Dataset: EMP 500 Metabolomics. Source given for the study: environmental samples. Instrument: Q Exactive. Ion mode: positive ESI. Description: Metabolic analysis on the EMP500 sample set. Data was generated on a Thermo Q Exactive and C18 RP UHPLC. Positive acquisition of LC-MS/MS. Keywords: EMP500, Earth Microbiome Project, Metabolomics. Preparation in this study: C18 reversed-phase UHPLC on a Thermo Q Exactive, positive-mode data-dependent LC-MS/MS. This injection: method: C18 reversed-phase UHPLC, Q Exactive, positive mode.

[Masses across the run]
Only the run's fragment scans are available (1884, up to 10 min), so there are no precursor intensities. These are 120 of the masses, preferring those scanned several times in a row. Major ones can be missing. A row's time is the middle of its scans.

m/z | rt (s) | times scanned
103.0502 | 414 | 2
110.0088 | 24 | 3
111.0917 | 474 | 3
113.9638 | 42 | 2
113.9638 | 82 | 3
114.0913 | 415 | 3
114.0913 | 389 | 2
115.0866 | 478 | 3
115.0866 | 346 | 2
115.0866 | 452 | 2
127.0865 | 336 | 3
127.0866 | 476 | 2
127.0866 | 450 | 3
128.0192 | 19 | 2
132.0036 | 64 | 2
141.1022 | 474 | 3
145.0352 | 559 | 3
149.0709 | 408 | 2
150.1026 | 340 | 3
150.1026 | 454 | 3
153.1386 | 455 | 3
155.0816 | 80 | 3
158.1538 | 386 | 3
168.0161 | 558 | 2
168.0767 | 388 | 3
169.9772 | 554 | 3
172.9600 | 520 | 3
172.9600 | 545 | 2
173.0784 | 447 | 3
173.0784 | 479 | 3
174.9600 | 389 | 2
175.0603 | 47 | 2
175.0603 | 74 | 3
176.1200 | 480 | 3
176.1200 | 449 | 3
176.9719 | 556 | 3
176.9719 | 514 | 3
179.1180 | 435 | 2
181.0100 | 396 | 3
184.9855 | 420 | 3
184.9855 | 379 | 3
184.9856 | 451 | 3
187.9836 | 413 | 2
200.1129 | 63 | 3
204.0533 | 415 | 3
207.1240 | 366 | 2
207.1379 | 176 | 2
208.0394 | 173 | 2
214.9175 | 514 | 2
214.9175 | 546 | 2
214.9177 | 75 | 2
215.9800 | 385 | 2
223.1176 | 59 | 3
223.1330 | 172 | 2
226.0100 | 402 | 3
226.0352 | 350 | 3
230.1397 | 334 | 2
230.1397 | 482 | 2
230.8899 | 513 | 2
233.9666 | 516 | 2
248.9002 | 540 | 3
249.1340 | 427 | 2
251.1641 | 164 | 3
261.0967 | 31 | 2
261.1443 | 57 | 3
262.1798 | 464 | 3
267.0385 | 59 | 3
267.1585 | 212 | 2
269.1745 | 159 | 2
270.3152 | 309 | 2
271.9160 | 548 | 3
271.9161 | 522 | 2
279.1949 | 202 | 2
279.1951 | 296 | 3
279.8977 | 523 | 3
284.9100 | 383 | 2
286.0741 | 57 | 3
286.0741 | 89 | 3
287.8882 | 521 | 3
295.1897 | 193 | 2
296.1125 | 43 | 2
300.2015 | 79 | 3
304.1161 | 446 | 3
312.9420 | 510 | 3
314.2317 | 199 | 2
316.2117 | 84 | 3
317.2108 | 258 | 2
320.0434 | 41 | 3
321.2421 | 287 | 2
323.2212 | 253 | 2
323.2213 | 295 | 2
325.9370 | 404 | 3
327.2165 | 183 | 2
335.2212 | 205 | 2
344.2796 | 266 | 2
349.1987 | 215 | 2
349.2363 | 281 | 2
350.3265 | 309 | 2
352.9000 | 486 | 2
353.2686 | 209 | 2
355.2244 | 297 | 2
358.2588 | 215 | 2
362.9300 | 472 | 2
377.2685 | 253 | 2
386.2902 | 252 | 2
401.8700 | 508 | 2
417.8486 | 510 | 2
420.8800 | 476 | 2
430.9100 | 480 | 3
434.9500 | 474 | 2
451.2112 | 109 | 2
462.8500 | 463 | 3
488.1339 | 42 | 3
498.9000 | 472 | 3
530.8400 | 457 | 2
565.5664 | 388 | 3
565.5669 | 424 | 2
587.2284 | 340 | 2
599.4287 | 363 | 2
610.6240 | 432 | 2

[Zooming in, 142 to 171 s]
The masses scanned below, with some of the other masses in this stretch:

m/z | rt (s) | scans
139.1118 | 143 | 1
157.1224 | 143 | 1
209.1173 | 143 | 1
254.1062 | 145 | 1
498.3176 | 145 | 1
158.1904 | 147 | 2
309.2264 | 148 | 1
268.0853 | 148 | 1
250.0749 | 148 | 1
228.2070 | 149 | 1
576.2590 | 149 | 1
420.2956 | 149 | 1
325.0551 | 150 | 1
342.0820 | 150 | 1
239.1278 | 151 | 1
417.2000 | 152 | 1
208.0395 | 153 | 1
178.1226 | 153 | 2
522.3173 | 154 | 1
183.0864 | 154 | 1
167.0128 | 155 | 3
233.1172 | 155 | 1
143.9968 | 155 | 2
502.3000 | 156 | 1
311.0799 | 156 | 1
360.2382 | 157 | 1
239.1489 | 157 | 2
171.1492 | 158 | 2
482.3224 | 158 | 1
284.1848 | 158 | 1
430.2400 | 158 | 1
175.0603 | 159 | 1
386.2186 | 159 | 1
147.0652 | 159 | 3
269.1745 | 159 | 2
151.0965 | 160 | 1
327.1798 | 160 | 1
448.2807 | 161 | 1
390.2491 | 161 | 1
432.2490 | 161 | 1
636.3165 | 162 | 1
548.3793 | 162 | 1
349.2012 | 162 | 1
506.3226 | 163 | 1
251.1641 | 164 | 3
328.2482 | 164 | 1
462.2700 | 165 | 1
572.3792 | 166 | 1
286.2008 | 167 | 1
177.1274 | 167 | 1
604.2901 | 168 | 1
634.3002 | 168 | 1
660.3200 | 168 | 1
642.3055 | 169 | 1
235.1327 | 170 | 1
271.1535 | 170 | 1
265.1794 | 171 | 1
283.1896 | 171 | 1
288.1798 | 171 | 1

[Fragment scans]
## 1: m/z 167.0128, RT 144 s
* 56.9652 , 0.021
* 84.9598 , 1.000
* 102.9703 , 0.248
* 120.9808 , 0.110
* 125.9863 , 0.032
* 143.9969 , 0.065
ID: Reads as calcium adduct ion (CaC5H7N2O2+). Estimated probability 0.89.

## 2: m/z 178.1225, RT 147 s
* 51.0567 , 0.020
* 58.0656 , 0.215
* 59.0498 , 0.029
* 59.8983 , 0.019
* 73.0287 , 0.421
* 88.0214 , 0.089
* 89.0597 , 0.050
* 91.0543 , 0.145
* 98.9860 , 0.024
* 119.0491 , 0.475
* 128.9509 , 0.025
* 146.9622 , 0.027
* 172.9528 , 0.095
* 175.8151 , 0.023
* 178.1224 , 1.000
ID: Ion formula C11H16NO+; adduct and structure open. Estimated probability 1.00.
Assigned peaks:
- 178.1224 = precursor
- 119.0491 = C8H7O+ (loss of C3H9N)
- 91.0543 = C7H7+ (loss of C4H9NO)
- 59.0498 = C3H7O+ (loss of C8H9N)
- 58.0656 = C3H8N+ (loss of C8H8O)
Structure candidates for C11H16NO [M]+, most likely first:
- trimethyl(phenacyl)azanium, C[N+](C)(C)CC(=O)c1ccccc1 (0.40)
- (2-formylphenyl)methyl-trimethylazanium, C[N+](C)(C)Cc1ccccc1C=O (0.14)
- (3-formylphenyl)methyl-trimethylazanium, C[N+](C)(C)Cc1cccc(C=O)c1 (0.10)
- (4-formylphenyl)methyl-trimethylazanium, C[N+](C)(C)Cc1ccc(C=O)cc1 (0.03)
- other (0.33)

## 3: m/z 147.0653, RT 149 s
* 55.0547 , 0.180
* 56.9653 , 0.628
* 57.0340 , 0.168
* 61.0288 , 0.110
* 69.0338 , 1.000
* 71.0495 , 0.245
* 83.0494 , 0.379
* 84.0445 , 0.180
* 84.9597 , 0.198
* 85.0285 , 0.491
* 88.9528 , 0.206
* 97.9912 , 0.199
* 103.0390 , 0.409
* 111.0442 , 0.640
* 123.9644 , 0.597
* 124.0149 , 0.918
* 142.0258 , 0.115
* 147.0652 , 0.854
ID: Ion formula C6H11O4+; adduct and structure open. Estimated probability 1.00.
Assigned peaks:
- 147.0652 = precursor
- 111.0442 = C6H7O2+ (loss of 2 H2O)
- 103.0390 = C4H7O3+ (loss of C2H4O)
- 85.0285 = C4H5O2+ (loss of C2H6O2)
- 83.0494 = C5H7O+ (loss of CH2O2 + H2O)
- 71.0495 = C4H7O+ (loss of C2H4O3)
- 69.0338 = C4H5O+ (loss of C2H6O3)
- 61.0288 = C2H5O2+ (loss of C4H6O2)
- 57.0340 = C3H5O+ (loss of C3H6O3)
- 55.0547 = C4H7+ (loss of C2H4O4)
Structure candidates, most likely first:
- Isosorbide, OC1COC2C(O)COC12 as [M+H]+ (0.21)
- 1,5-anhydro-glucitol, OCC1OCC(O)C(O)C1O as [M+H-H2O]+ (0.08)
- Arabino-2-deoxyhexose, OCC1OC(O)CC(O)C1O as [M+H-H2O]+ (0.07)
- 2-[(1R)-1,2-dihydroxyethyl]oxolane-3,4-diol, OCC(O)C1OCC(O)C1O as [M+H-H2O]+ (0.05)
- 5-[(1R)-1,2-dihydroxyethyl]oxolane-2,4-diol, OCC(O)C1OC(O)CC1O as [M+H-H2O]+ (0.03)
- other (0.56)

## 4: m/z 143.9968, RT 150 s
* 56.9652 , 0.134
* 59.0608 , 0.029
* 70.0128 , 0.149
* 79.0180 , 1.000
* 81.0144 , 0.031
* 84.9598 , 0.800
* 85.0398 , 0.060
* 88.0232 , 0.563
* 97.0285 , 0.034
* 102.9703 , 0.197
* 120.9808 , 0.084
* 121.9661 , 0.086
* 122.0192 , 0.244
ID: Small ions: 79.0180 C5H3O+. No formula scored well. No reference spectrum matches.

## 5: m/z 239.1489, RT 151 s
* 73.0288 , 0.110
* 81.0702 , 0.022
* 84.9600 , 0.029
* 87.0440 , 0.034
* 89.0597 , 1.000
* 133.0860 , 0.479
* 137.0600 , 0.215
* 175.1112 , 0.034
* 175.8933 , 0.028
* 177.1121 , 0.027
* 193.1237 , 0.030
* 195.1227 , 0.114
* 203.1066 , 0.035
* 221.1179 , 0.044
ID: [M+H]+ of C10H22O6, probably pentaethylene glycol, OCCOCCOCCOCCOCCO. Estimated probability 0.87.
Assigned peaks:
- 195.1227 = C8H19O5+ (loss of C2H4O)
- 137.0600 = C8H9O2+
- 133.0860 = C6H13O3+ (*CCOCCOCCO)
- 89.0597 = C4H9O2+ (*CCOCCO)
- 73.0288 = C3H5O2+
Structure candidates for C10H22O6 [M+H]+, most likely first:
- pentaethylene glycol, OCCOCCOCCOCCOCCO (0.87)
- other (0.13)

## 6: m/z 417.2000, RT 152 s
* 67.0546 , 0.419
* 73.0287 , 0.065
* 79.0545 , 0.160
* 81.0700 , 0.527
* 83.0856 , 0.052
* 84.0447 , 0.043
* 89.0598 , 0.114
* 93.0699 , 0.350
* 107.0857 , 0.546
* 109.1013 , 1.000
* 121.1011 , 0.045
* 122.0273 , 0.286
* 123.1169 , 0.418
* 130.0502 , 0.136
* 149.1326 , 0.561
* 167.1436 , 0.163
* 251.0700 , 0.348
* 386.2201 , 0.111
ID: Small ions: 167.1436 C11H19O+, 149.1326 C11H17+, 130.0502 C5H8NO3+, 123.1169 C9H15+, 109.1013 C8H13+, 107.0857 C8H11+, 93.0699 C7H9+, 89.0598 C4H9O2+, 83.0856 C6H11+, 81.0700 C6H9+, 79.0545 C6H7+, 73.0287 C3H5O2+, 67.0546 C5H7+. No formula scored well. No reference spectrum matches.

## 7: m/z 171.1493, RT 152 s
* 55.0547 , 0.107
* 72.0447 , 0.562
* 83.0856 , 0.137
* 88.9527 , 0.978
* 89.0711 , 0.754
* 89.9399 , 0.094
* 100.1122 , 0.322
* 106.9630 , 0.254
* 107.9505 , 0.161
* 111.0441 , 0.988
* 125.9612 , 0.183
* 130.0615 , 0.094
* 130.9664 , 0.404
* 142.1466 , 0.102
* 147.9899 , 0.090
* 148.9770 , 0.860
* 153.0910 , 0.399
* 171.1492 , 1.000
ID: C9H19N2O+; most likely C9H18N2O as [M+H]+. No structure assigned. Much of the strong signal is not assigned to this ion.

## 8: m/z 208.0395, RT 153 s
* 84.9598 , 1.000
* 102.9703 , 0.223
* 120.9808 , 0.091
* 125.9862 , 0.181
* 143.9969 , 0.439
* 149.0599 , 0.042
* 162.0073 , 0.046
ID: Reads as calcium adduct ion (CaC7H10N3O2+). Estimated probability 0.80.

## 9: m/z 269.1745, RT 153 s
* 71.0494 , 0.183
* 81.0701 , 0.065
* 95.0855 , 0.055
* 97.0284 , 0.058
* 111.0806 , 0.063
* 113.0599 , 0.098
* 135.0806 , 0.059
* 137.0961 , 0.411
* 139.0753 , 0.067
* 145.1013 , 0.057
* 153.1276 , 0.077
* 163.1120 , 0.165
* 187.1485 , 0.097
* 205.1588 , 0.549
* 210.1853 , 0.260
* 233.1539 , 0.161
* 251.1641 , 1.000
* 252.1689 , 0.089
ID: Ion formula C15H25O4+; adduct and structure open. Estimated probability 1.00.
Assigned peaks:
- 251.1641 = C15H23O3+ (loss of H2O)
- 233.1539 = C15H21O2+ (loss of 2 H2O)
- 205.1588 = C14H21O+ (loss of CH2O2 + H2O)
- 187.1485 = C14H19+
- 163.1120 = C11H15O+ (loss of C4H10O3)
- 153.1276 = C10H17O+ (loss of C5H8O3)
- 145.1013 = C11H13+
- 139.0753 = C8H11O2+ (loss of C7H14O2)
- 137.0961 = C9H13O+ (loss of C6H12O3)
- 135.0806 = C9H11O+ (loss of C6H14O3)
- 113.0599 = C6H9O2+ (loss of C9H16O2)
- 111.0806 = C7H11O+ (loss of C8H14O3)
- 97.0284 = C5H5O2+ (loss of C10H20O2)
- 95.0855 = C7H11+ (loss of C8H14O4)
- 81.0701 = C6H9+ (loss of C9H16O4)
- 71.0494 = C4H7O+ (loss of C11H18O3)

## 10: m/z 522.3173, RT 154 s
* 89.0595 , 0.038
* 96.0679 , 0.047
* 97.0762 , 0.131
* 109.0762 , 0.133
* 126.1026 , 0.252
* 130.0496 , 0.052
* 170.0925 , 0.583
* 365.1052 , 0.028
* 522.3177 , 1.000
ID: Small ions: 130.0496 C5H8NO3+, 109.0762 C6H9N2+, 97.0762 C5H9N2+, 89.0595 C4H9O2+. Ranked ion formulas (unconfirmed): C27H44N3O7+, score 0.17. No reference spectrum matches.

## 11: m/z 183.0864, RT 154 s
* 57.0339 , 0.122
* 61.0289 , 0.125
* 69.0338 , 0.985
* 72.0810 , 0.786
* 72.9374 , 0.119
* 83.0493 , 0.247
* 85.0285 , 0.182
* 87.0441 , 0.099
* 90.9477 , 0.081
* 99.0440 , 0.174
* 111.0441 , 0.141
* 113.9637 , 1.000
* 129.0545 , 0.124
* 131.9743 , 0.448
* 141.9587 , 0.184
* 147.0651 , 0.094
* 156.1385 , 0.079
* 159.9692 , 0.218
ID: C6H15O6+; most likely C6H14O6 as [M+H]+. No structure assigned. Much of the strong signal is not assigned to this ion.

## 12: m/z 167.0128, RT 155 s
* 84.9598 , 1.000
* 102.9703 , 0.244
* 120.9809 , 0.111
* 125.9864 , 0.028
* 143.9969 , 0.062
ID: Reads as calcium adduct ion (CaC5H7N2O2+). Estimated probability 0.89.

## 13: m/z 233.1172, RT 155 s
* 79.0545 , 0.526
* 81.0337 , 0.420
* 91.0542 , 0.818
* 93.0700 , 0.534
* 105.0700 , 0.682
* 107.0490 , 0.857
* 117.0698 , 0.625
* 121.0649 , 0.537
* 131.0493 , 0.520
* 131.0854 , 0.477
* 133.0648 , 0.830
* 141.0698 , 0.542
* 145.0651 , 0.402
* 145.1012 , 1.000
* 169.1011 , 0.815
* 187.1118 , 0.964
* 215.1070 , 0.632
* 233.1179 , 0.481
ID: Ion formula C14H17O3+; adduct and structure open. Estimated probability 1.00.
Assigned peaks:
- 233.1179 = precursor
- 215.1070 = C14H15O2+ (loss of H2O)
- 187.1118 = C13H15O+ (loss of CH2O2)
- 169.1011 = C13H13+ (loss of CH2O2 + H2O)
- 145.1012 = C11H13+ (loss of C3H4O3)
- 145.0651 = C10H9O+ (loss of C4H8O2)
- 141.0698 = C11H9+ (loss of C3H8O3)
- 133.0648 = C9H9O+ (loss of C5H8O2)
- 131.0854 = C10H11+ (loss of C4H6O3)
- 131.0493 = C9H7O+ (loss of C5H10O2)
- 121.0649 = C8H9O+ (loss of C6H8O2)
- 117.0698 = C9H9+ (loss of C5H8O3)
- 107.0490 = C7H7O+ (loss of C7H10O2)
- 105.0700 = C8H9+ (loss of C6H8O3)
- 93.0700 = C7H9+ (loss of C7H8O3)
- 91.0542 = C7H7+ (loss of C7H10O3)
- 81.0337 = C5H5O+ (loss of C9H12O2)
- 79.0545 = C6H7+ (loss of C8H10O3)

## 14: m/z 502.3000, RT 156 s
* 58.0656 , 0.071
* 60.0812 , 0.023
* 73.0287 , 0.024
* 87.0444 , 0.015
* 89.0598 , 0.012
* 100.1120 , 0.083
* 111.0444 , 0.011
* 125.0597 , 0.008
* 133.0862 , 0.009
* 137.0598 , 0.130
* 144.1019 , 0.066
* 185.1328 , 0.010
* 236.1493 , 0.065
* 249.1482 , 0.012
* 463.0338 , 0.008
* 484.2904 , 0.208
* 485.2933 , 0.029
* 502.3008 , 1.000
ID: Tentative composition C25H44NO9+. Estimated probability 0.64.
Assigned peaks:
- 502.3008 = precursor
- 484.2904 = C25H42NO8+ (loss of H2O)
- 249.1482 = C15H21O3+
- 236.1493 = C10H22NO5+
- 185.1328 = C14H17+
- 144.1019 = C7H14NO2+
- 137.0598 = C8H9O2+
- 133.0862 = C6H13O3+
- 125.0597 = C7H9O2+
- 111.0444 = C6H7O2+
- 100.1120 = C6H14N+
- 89.0598 = C4H9O2+
- 87.0444 = C4H7O2+
- 73.0287 = C3H5O2+
- 60.0812 = C3H10N+
- 58.0656 = C3H8N+

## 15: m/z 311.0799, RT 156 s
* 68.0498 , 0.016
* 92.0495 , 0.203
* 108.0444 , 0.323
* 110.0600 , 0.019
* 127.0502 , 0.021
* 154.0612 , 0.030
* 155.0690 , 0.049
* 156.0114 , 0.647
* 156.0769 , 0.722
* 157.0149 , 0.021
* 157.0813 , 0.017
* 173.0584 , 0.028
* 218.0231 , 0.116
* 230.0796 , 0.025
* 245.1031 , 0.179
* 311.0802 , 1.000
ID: C12H14N4O4S, seen as [M+H]+. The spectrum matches Sulfadimethoxine, COc1cc(NS(=O)(=O)c2ccc(N)cc2)nc(OC)n1 (MSI level 2). Alternative with the same formula: Sulfadoxine (COc1ncnc(NS(=O)(=O)c2ccc(N)cc2)c1OC).
Assigned peaks:
- 311.0802 = precursor
- 245.1031 = C12H13N4O2+ (loss of H2O2S)
- 218.0231 = C6H8N3O4S+ (loss of C6H7N)
- 156.0769 = C6H10N3O2+ (loss of C6H5NO2S)
- 156.0114 = C6H6NO2S+ (loss of C6H9N3O2)
- 154.0612 = C6H8N3O2+ (loss of C6H7NO2S)
- 127.0502 = C5H7N2O2+ (loss of C7H8N2O2S)
- 110.0600 = C6H8NO+
- 108.0444 = C6H6NO+
- 92.0495 = C6H6N+

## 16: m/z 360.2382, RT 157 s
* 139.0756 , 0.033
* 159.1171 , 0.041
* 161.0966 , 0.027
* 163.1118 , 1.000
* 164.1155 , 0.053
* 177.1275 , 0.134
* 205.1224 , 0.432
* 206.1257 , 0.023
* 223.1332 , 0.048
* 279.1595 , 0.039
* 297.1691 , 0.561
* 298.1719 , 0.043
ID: C18H34NO6+; most likely C18H30O6 as [M+NH4]+. No structure assigned. A better scan would help confirm this. Estimated probability 0.89.
Assigned peaks:
- 297.1691 = C16H25O5+
- 177.1275 = C12H17O+
- 163.1118 = C11H15O+
- 159.1171 = C12H15+

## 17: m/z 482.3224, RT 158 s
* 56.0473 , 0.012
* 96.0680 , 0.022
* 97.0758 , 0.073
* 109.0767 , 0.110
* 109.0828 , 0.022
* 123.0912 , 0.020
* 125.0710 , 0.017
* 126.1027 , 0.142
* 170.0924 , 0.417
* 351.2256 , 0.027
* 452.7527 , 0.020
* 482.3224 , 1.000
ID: Small ions: 109.0767 C6H9N2+, 97.0758 C5H9N2+. Ranked ion formulas (unconfirmed): C25H44N3O6+, score 0.28. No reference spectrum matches.

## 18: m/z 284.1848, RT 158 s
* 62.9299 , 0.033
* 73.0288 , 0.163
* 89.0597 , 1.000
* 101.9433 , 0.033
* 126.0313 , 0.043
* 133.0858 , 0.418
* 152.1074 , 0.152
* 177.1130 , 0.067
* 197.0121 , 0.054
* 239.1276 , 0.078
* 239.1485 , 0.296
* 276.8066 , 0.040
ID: C15H26NO4+; most likely C15H22O4 as [M+NH4]+. No structure assigned. A better scan would help confirm this. Estimated probability 0.78.
Assigned peaks:
- 239.1276 = C13H19O4+ (loss of C2H7N)
- 152.1074 = C9H14NO+ (loss of C6H12O3)
- 73.0288 = C3H5O2+

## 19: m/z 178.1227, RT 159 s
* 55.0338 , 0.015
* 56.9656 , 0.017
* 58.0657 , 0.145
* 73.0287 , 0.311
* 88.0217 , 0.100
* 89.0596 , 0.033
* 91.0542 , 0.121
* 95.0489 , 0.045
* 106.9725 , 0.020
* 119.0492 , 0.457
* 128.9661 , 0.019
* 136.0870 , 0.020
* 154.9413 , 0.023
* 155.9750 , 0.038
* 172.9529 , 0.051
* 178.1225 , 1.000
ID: Ion formula C11H16NO+; adduct and structure open. Estimated probability 1.00.
Assigned peaks:
- 178.1225 = precursor
- 119.0492 = C8H7O+ (loss of C3H9N)
- 95.0489 = C6H7O+ (loss of C5H9N)
- 91.0542 = C7H7+ (loss of C4H9NO)
- 58.0657 = C3H8N+ (loss of C8H8O)
Structure candidates for C11H16NO [M]+, most likely first:
- trimethyl(phenacyl)azanium, C[N+](C)(C)CC(=O)c1ccccc1 (0.40)
- (2-formylphenyl)methyl-trimethylazanium, C[N+](C)(C)Cc1ccccc1C=O (0.14)
- (3-formylphenyl)methyl-trimethylazanium, C[N+](C)(C)Cc1cccc(C=O)c1 (0.10)
- (4-formylphenyl)methyl-trimethylazanium, C[N+](C)(C)Cc1ccc(C=O)cc1 (0.03)
- other (0.33)

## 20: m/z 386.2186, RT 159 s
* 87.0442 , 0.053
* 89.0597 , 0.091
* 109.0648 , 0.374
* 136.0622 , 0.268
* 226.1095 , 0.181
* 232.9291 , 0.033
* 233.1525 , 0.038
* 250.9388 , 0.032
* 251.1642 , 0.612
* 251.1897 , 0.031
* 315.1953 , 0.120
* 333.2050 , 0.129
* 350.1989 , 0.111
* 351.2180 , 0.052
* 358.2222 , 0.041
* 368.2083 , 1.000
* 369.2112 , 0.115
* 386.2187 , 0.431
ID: Tentative composition C20H28N5O3+. Estimated probability 0.60.
Assigned peaks:
- 386.2187 = precursor
- 368.2083 = C20H26N5O2+ (loss of H2O)
- 358.2222 = C19H28N5O2+ (loss of CO)
- 350.1989 = C20H24N5O+ (loss of 2 H2O)
- 333.2050 = C18H27N3O3+•
- 251.1642 = C15H23O3+ (loss of C5H5N5)
- 226.1095 = C12H12N5+ (loss of C8H16O3)
- 136.0622 = C5H6N5+
- 109.0648 = C7H9O+
- 87.0442 = C4H7O2+
Structure candidates for C20H27N5O3 [M+H]+, most likely first:
- CC(C)c1cnn2c(NCc3ccccc3)cc(NC(CO)C(O)CO)nc12 (0.15)
- other (0.85)

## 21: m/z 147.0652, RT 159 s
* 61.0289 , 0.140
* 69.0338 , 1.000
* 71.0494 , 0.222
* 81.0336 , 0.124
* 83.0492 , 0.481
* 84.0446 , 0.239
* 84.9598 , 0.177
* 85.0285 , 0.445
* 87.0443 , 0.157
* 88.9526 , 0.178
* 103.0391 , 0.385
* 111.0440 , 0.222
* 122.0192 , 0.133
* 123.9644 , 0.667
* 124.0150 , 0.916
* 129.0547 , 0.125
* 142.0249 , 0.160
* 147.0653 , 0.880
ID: Ion formula C6H11O4+; adduct and structure open. Possibly formed in the source. Estimated probability 1.00.
Assigned peaks:
- 147.0653 = precursor
- 129.0547 = C6H9O3+ (loss of H2O)
- 111.0440 = C6H7O2+ (loss of 2 H2O)
- 103.0391 = C4H7O3+ (loss of C2H4O)
- 87.0443 = C4H7O2+ (loss of C2H4O2)
- 85.0285 = C4H5O2+ (loss of C2H6O2)
- 83.0492 = C5H7O+ (loss of CH2O2 + H2O)
- 81.0336 = C5H5O+
- 71.0494 = C4H7O+ (loss of C2H4O3)
- 69.0338 = C4H5O+ (loss of C2H6O3)
- 61.0289 = C2H5O2+ (loss of C4H6O2)

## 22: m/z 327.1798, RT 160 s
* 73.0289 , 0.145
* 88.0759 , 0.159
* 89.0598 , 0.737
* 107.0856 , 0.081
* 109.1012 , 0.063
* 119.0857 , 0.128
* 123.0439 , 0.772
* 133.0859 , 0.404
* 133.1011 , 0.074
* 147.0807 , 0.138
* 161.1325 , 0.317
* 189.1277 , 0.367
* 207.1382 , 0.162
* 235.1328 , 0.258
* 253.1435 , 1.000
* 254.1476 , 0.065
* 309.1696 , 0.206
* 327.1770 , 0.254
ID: Ion formula C17H27O6+; adduct and structure open. Estimated probability 0.97.
Assigned peaks:
- 327.1770 = precursor
- 309.1696 = C17H25O5+ (loss of H2O)
- 253.1435 = C14H21O4+ (loss of C3H6O2)
- 235.1328 = C14H19O3+ (loss of C3H8O3)
- 207.1382 = C13H19O2+ (loss of C4H8O4)
- 189.1277 = C13H17O+ (loss of C4H10O5)
- 161.1325 = C12H17+ (loss of C5H10O6)
- 147.0807 = C10H11O+ (loss of C7H16O5)
- 133.1011 = C10H13+ (loss of C7H14O6)
- 133.0859 = C6H13O3+ (loss of C11H14O3)
- 123.0439 = C7H7O2+
- 119.0857 = C9H11+
- 109.1012 = C8H13+
- 107.0856 = C8H11+
- 89.0598 = C4H9O2+
- 73.0289 = C3H5O2+

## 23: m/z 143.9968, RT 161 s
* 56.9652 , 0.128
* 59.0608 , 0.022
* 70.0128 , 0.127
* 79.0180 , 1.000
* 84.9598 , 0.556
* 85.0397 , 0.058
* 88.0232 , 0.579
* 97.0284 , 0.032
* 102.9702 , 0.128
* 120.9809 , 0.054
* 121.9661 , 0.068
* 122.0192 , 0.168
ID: Small ions: 79.0180 C5H3O+. No formula scored well. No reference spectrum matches.

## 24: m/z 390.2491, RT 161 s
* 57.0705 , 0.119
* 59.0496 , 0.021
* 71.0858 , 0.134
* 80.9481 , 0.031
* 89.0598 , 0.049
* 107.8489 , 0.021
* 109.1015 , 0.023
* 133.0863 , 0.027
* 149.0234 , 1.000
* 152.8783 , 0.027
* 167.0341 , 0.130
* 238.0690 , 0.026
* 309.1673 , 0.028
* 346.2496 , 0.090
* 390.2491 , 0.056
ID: Tentative composition C19H36NO7+. Another ion of the same compound would help confirm this. Estimated probability 0.63.
Assigned peaks:
- 390.2491 = precursor
- 167.0341 = C8H7O4+
- 149.0234 = C8H5O3+
- 89.0598 = C4H9O2+
- 71.0858 = C5H11+
- 57.0705 = C4H9+

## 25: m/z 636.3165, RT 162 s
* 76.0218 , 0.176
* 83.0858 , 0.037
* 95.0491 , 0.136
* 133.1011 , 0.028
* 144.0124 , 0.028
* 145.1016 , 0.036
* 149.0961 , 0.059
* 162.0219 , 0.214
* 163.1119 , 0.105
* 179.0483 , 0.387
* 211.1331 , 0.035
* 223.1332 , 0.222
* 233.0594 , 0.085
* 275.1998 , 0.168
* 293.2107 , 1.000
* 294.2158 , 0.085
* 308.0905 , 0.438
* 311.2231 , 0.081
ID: Tentative composition C28H50N3O11S+. Another ion of the same compound would help confirm this. Estimated probability 0.50.
Assigned peaks:
- 311.2231 = C18H31O4+
- 293.2107 = C18H29O3+
- 275.1998 = C18H27O2+
- 223.1332 = C13H19O3+
- 163.1119 = C11H15O+
- 162.0219 = C5H8NO3S+
- 149.0961 = C10H13O+
- 95.0491 = C6H7O+
- 76.0218 = C2H6NS+

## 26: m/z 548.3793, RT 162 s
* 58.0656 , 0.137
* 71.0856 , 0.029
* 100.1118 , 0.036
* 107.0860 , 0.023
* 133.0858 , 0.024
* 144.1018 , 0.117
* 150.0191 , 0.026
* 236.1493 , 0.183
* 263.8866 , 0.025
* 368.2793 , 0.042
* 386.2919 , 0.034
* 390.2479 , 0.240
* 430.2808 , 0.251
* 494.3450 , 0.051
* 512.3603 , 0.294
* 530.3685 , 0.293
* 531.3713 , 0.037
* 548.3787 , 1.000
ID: C28H54NO9+; most likely C28H53NO9 as [M+H]+. No structure assigned. Estimated probability 0.93.
Assigned peaks:
- 548.3787 = precursor
- 530.3685 = C28H52NO8+ (loss of H2O)
- 512.3603 = C28H50NO7+ (loss of 2 H2O)
- 430.2808 = C22H40NO7+ (loss of C6H14O2)
- 390.2479 = C19H36NO7+ (loss of C9H18O2)
- 386.2919 = C21H40NO5+ (loss of C7H14O4)
- 368.2793 = C21H38NO4+ (loss of C7H16O5)
- 236.1493 = C10H22NO5+
- 150.0191 = C7H4NO3+
- 144.1018 = C7H14NO2+
- 133.0858 = C6H13O3+
- 107.0860 = C8H11+
- 100.1118 = C6H14N+
- 71.0856 = C5H11+
- 58.0656 = C3H8N+

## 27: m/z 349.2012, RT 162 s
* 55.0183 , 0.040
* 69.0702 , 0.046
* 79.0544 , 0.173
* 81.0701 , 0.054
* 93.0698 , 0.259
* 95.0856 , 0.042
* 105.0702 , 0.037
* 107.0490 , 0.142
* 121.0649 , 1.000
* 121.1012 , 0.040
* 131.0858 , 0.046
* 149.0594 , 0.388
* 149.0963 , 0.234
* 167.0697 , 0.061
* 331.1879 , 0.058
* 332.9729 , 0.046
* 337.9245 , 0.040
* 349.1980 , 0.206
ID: Ion formula C20H29O5+; adduct and structure open. Estimated probability 0.99.
Assigned peaks:
- 349.1980 = precursor
- 167.0697 = C9H11O3+ (loss of C11H18O2)
- 149.0963 = C10H13O+
- 149.0594 = C9H9O2+
- 131.0858 = C10H11+
- 121.0649 = C8H9O+
- 107.0490 = C7H7O+
- 95.0856 = C7H11+
- 93.0698 = C7H9+
- 81.0701 = C6H9+
- 79.0544 = C6H7+
- 69.0702 = C5H9+

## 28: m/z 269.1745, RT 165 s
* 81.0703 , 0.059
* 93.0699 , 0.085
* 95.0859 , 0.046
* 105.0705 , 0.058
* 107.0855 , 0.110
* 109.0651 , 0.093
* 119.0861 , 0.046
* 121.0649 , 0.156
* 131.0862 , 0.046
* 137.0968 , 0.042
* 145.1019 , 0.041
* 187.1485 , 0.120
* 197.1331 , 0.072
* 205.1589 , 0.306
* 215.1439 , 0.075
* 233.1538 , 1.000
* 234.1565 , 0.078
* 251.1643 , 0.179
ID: Ion formula C15H25O4+; adduct and structure open. Estimated probability 0.99.
Assigned peaks:
- 251.1643 = C15H23O3+ (loss of H2O)
- 233.1538 = C15H21O2+ (loss of 2 H2O)
- 215.1439 = C15H19O+ (loss of 3 H2O)
- 205.1589 = C14H21O+ (loss of CH2O2 + H2O)
- 197.1331 = C15H17+
- 187.1485 = C14H19+
- 145.1019 = C11H13+
- 137.0968 = C9H13O+ (loss of C6H12O3)
- 131.0862 = C10H11+
- 121.0649 = C8H9O+ (loss of C7H16O3)
- 119.0861 = C9H11+ (loss of C6H14O4)
- 109.0651 = C7H9O+ (loss of C8H16O3)
- 107.0855 = C8H11+ (loss of C7H14O4)
- 105.0705 = C8H9+ (loss of C7H16O4)
- 95.0859 = C7H11+ (loss of C8H14O4)
- 93.0699 = C7H9+ (loss of C8H16O4)
- 81.0703 = C6H9+ (loss of C9H16O4)

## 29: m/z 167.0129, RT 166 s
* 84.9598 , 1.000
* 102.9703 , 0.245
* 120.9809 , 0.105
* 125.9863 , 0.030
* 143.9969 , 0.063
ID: Reads as inorganic or metal-containing ion. Estimated probability 0.80.

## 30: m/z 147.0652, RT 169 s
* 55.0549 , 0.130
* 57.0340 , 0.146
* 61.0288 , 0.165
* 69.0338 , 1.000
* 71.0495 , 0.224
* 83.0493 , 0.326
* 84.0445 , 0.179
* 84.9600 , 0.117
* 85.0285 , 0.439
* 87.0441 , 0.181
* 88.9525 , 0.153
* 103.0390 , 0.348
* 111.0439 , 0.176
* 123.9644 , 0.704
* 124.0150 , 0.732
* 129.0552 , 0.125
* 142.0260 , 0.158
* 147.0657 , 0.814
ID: Ion formula C6H11O4+; adduct and structure open. Estimated probability 1.00.
Assigned peaks:
- 147.0657 = precursor
- 129.0552 = C6H9O3+ (loss of H2O)
- 111.0439 = C6H7O2+ (loss of 2 H2O)
- 103.0390 = C4H7O3+ (loss of C2H4O)
- 87.0441 = C4H7O2+ (loss of C2H4O2)
- 85.0285 = C4H5O2+ (loss of C2H6O2)
- 83.0493 = C5H7O+ (loss of CH2O2 + H2O)
- 71.0495 = C4H7O+ (loss of C2H4O3)
- 69.0338 = C4H5O+ (loss of C2H6O3)
- 61.0288 = C2H5O2+ (loss of C4H6O2)
- 57.0340 = C3H5O+ (loss of C3H6O3)
- 55.0549 = C4H7+ (loss of C2H4O4)
Structure candidates, most likely first:
- Isosorbide, OC1COC2C(O)COC12 as [M+H]+ (0.21)
- 1,5-anhydro-glucitol, OCC1OCC(O)C(O)C1O as [M+H-H2O]+ (0.08)
- Arabino-2-deoxyhexose, OCC1OC(O)CC(O)C1O as [M+H-H2O]+ (0.07)
- 2-[(1R)-1,2-dihydroxyethyl]oxolane-3,4-diol, OCC(O)C1OCC(O)C1O as [M+H-H2O]+ (0.05)
- 5-[(1R)-1,2-dihydroxyethyl]oxolane-2,4-diol, OCC(O)C1OC(O)CC1O as [M+H-H2O]+ (0.03)
- other (0.56)

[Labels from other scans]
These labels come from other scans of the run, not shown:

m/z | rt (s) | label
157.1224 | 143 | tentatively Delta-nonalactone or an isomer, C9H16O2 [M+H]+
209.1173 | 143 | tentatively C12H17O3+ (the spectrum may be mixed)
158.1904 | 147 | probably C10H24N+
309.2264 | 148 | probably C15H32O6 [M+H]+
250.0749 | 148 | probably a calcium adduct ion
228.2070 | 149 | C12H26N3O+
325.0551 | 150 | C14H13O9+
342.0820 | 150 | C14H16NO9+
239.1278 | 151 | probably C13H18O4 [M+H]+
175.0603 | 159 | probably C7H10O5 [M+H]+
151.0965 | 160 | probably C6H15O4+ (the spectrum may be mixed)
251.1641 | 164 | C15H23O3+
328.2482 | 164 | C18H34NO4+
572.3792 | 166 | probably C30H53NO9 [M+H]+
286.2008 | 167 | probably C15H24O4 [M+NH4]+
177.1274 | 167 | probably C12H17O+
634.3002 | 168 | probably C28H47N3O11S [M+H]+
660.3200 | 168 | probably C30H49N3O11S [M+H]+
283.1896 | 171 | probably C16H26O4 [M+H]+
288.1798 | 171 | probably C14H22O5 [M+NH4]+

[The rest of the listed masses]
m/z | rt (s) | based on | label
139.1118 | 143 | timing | probably [M+H-H2O]+ of the molecule that gives 157.1224 (tentatively Delta-nonalactone or an isomer)
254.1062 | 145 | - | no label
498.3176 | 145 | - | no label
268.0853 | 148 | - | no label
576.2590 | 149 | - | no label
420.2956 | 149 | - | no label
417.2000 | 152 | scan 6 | no label
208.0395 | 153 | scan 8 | probably a calcium adduct ion
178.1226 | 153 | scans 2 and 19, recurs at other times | C11H16NO+ (perhaps background, or a peak's tail)
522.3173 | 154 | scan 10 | no label
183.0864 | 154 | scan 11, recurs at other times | probably C6H14O6 [M+H]+ (the spectrum may be mixed) (perhaps background, or a peak's tail)
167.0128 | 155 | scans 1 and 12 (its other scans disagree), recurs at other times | probably a calcium adduct ion (perhaps background, or a peak's tail)
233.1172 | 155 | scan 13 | C14H17O3+
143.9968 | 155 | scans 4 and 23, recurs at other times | no label (perhaps background, or a peak's tail)
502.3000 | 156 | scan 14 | tentatively C25H44NO9+
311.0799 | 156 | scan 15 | putatively Sulfadimethoxine or an isomer, C12H14N4O4S [M+H]+, often an added standard
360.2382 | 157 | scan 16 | probably C18H30O6 [M+NH4]+
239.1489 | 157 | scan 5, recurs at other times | likely pentaethylene glycol, C10H22O6 [M+H]+, usually a lab contaminant (perhaps background, or a peak's tail)
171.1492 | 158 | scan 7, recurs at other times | probably C9H18N2O [M+H]+ (the spectrum may be mixed) (perhaps background, or a peak's tail)
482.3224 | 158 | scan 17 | no label
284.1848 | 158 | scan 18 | probably C15H22O4 [M+NH4]+
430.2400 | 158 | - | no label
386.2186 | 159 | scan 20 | tentatively C20H28N5O3+
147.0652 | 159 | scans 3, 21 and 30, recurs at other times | C6H11O4+ (perhaps background, or a peak's tail)
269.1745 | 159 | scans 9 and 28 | C15H25O4+
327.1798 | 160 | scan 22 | C17H27O6+
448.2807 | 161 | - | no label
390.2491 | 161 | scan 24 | tentatively C19H36NO7+
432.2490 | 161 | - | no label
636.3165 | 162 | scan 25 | tentatively C28H50N3O11S+
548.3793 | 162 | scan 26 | probably C28H53NO9 [M+H]+
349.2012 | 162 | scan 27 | C20H29O5+
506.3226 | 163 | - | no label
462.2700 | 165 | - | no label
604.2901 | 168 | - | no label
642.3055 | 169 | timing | probably [M+H-H2O]+ of the molecule that gives 660.3200 (C30H49N3O11S)
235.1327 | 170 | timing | probably [M+H-2H2O]+ of the molecule that gives 288.1798 (C14H22O5)
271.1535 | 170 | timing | probably [M+H]+ of the molecule that gives 288.1798 (C14H22O5)
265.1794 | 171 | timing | probably [M+H-H2O]+ of the molecule that gives 283.1896 (C16H26O4)

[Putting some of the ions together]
- At 143 s, 2 masses probably come from one molecule, tentatively Delta-nonalactone or an isomer (C9H16O2): 157.1224 [M+H]+ and 139.1118 [M+H-H2O]+.
- At 168 s, 2 masses probably come from one molecule, C30H49N3O11S: 660.3200 [M+H]+ and 642.3055 [M+H-H2O]+.
- At 171 s, 2 masses probably come from one molecule, C16H26O4: 283.1896 [M+H]+ and 265.1794 [M+H-H2O]+.
- At 171 s, 3 masses probably come from one molecule, C14H22O5: 288.1798 [M+NH4]+, 271.1535 [M+H]+ and 235.1327 [M+H-2H2O]+.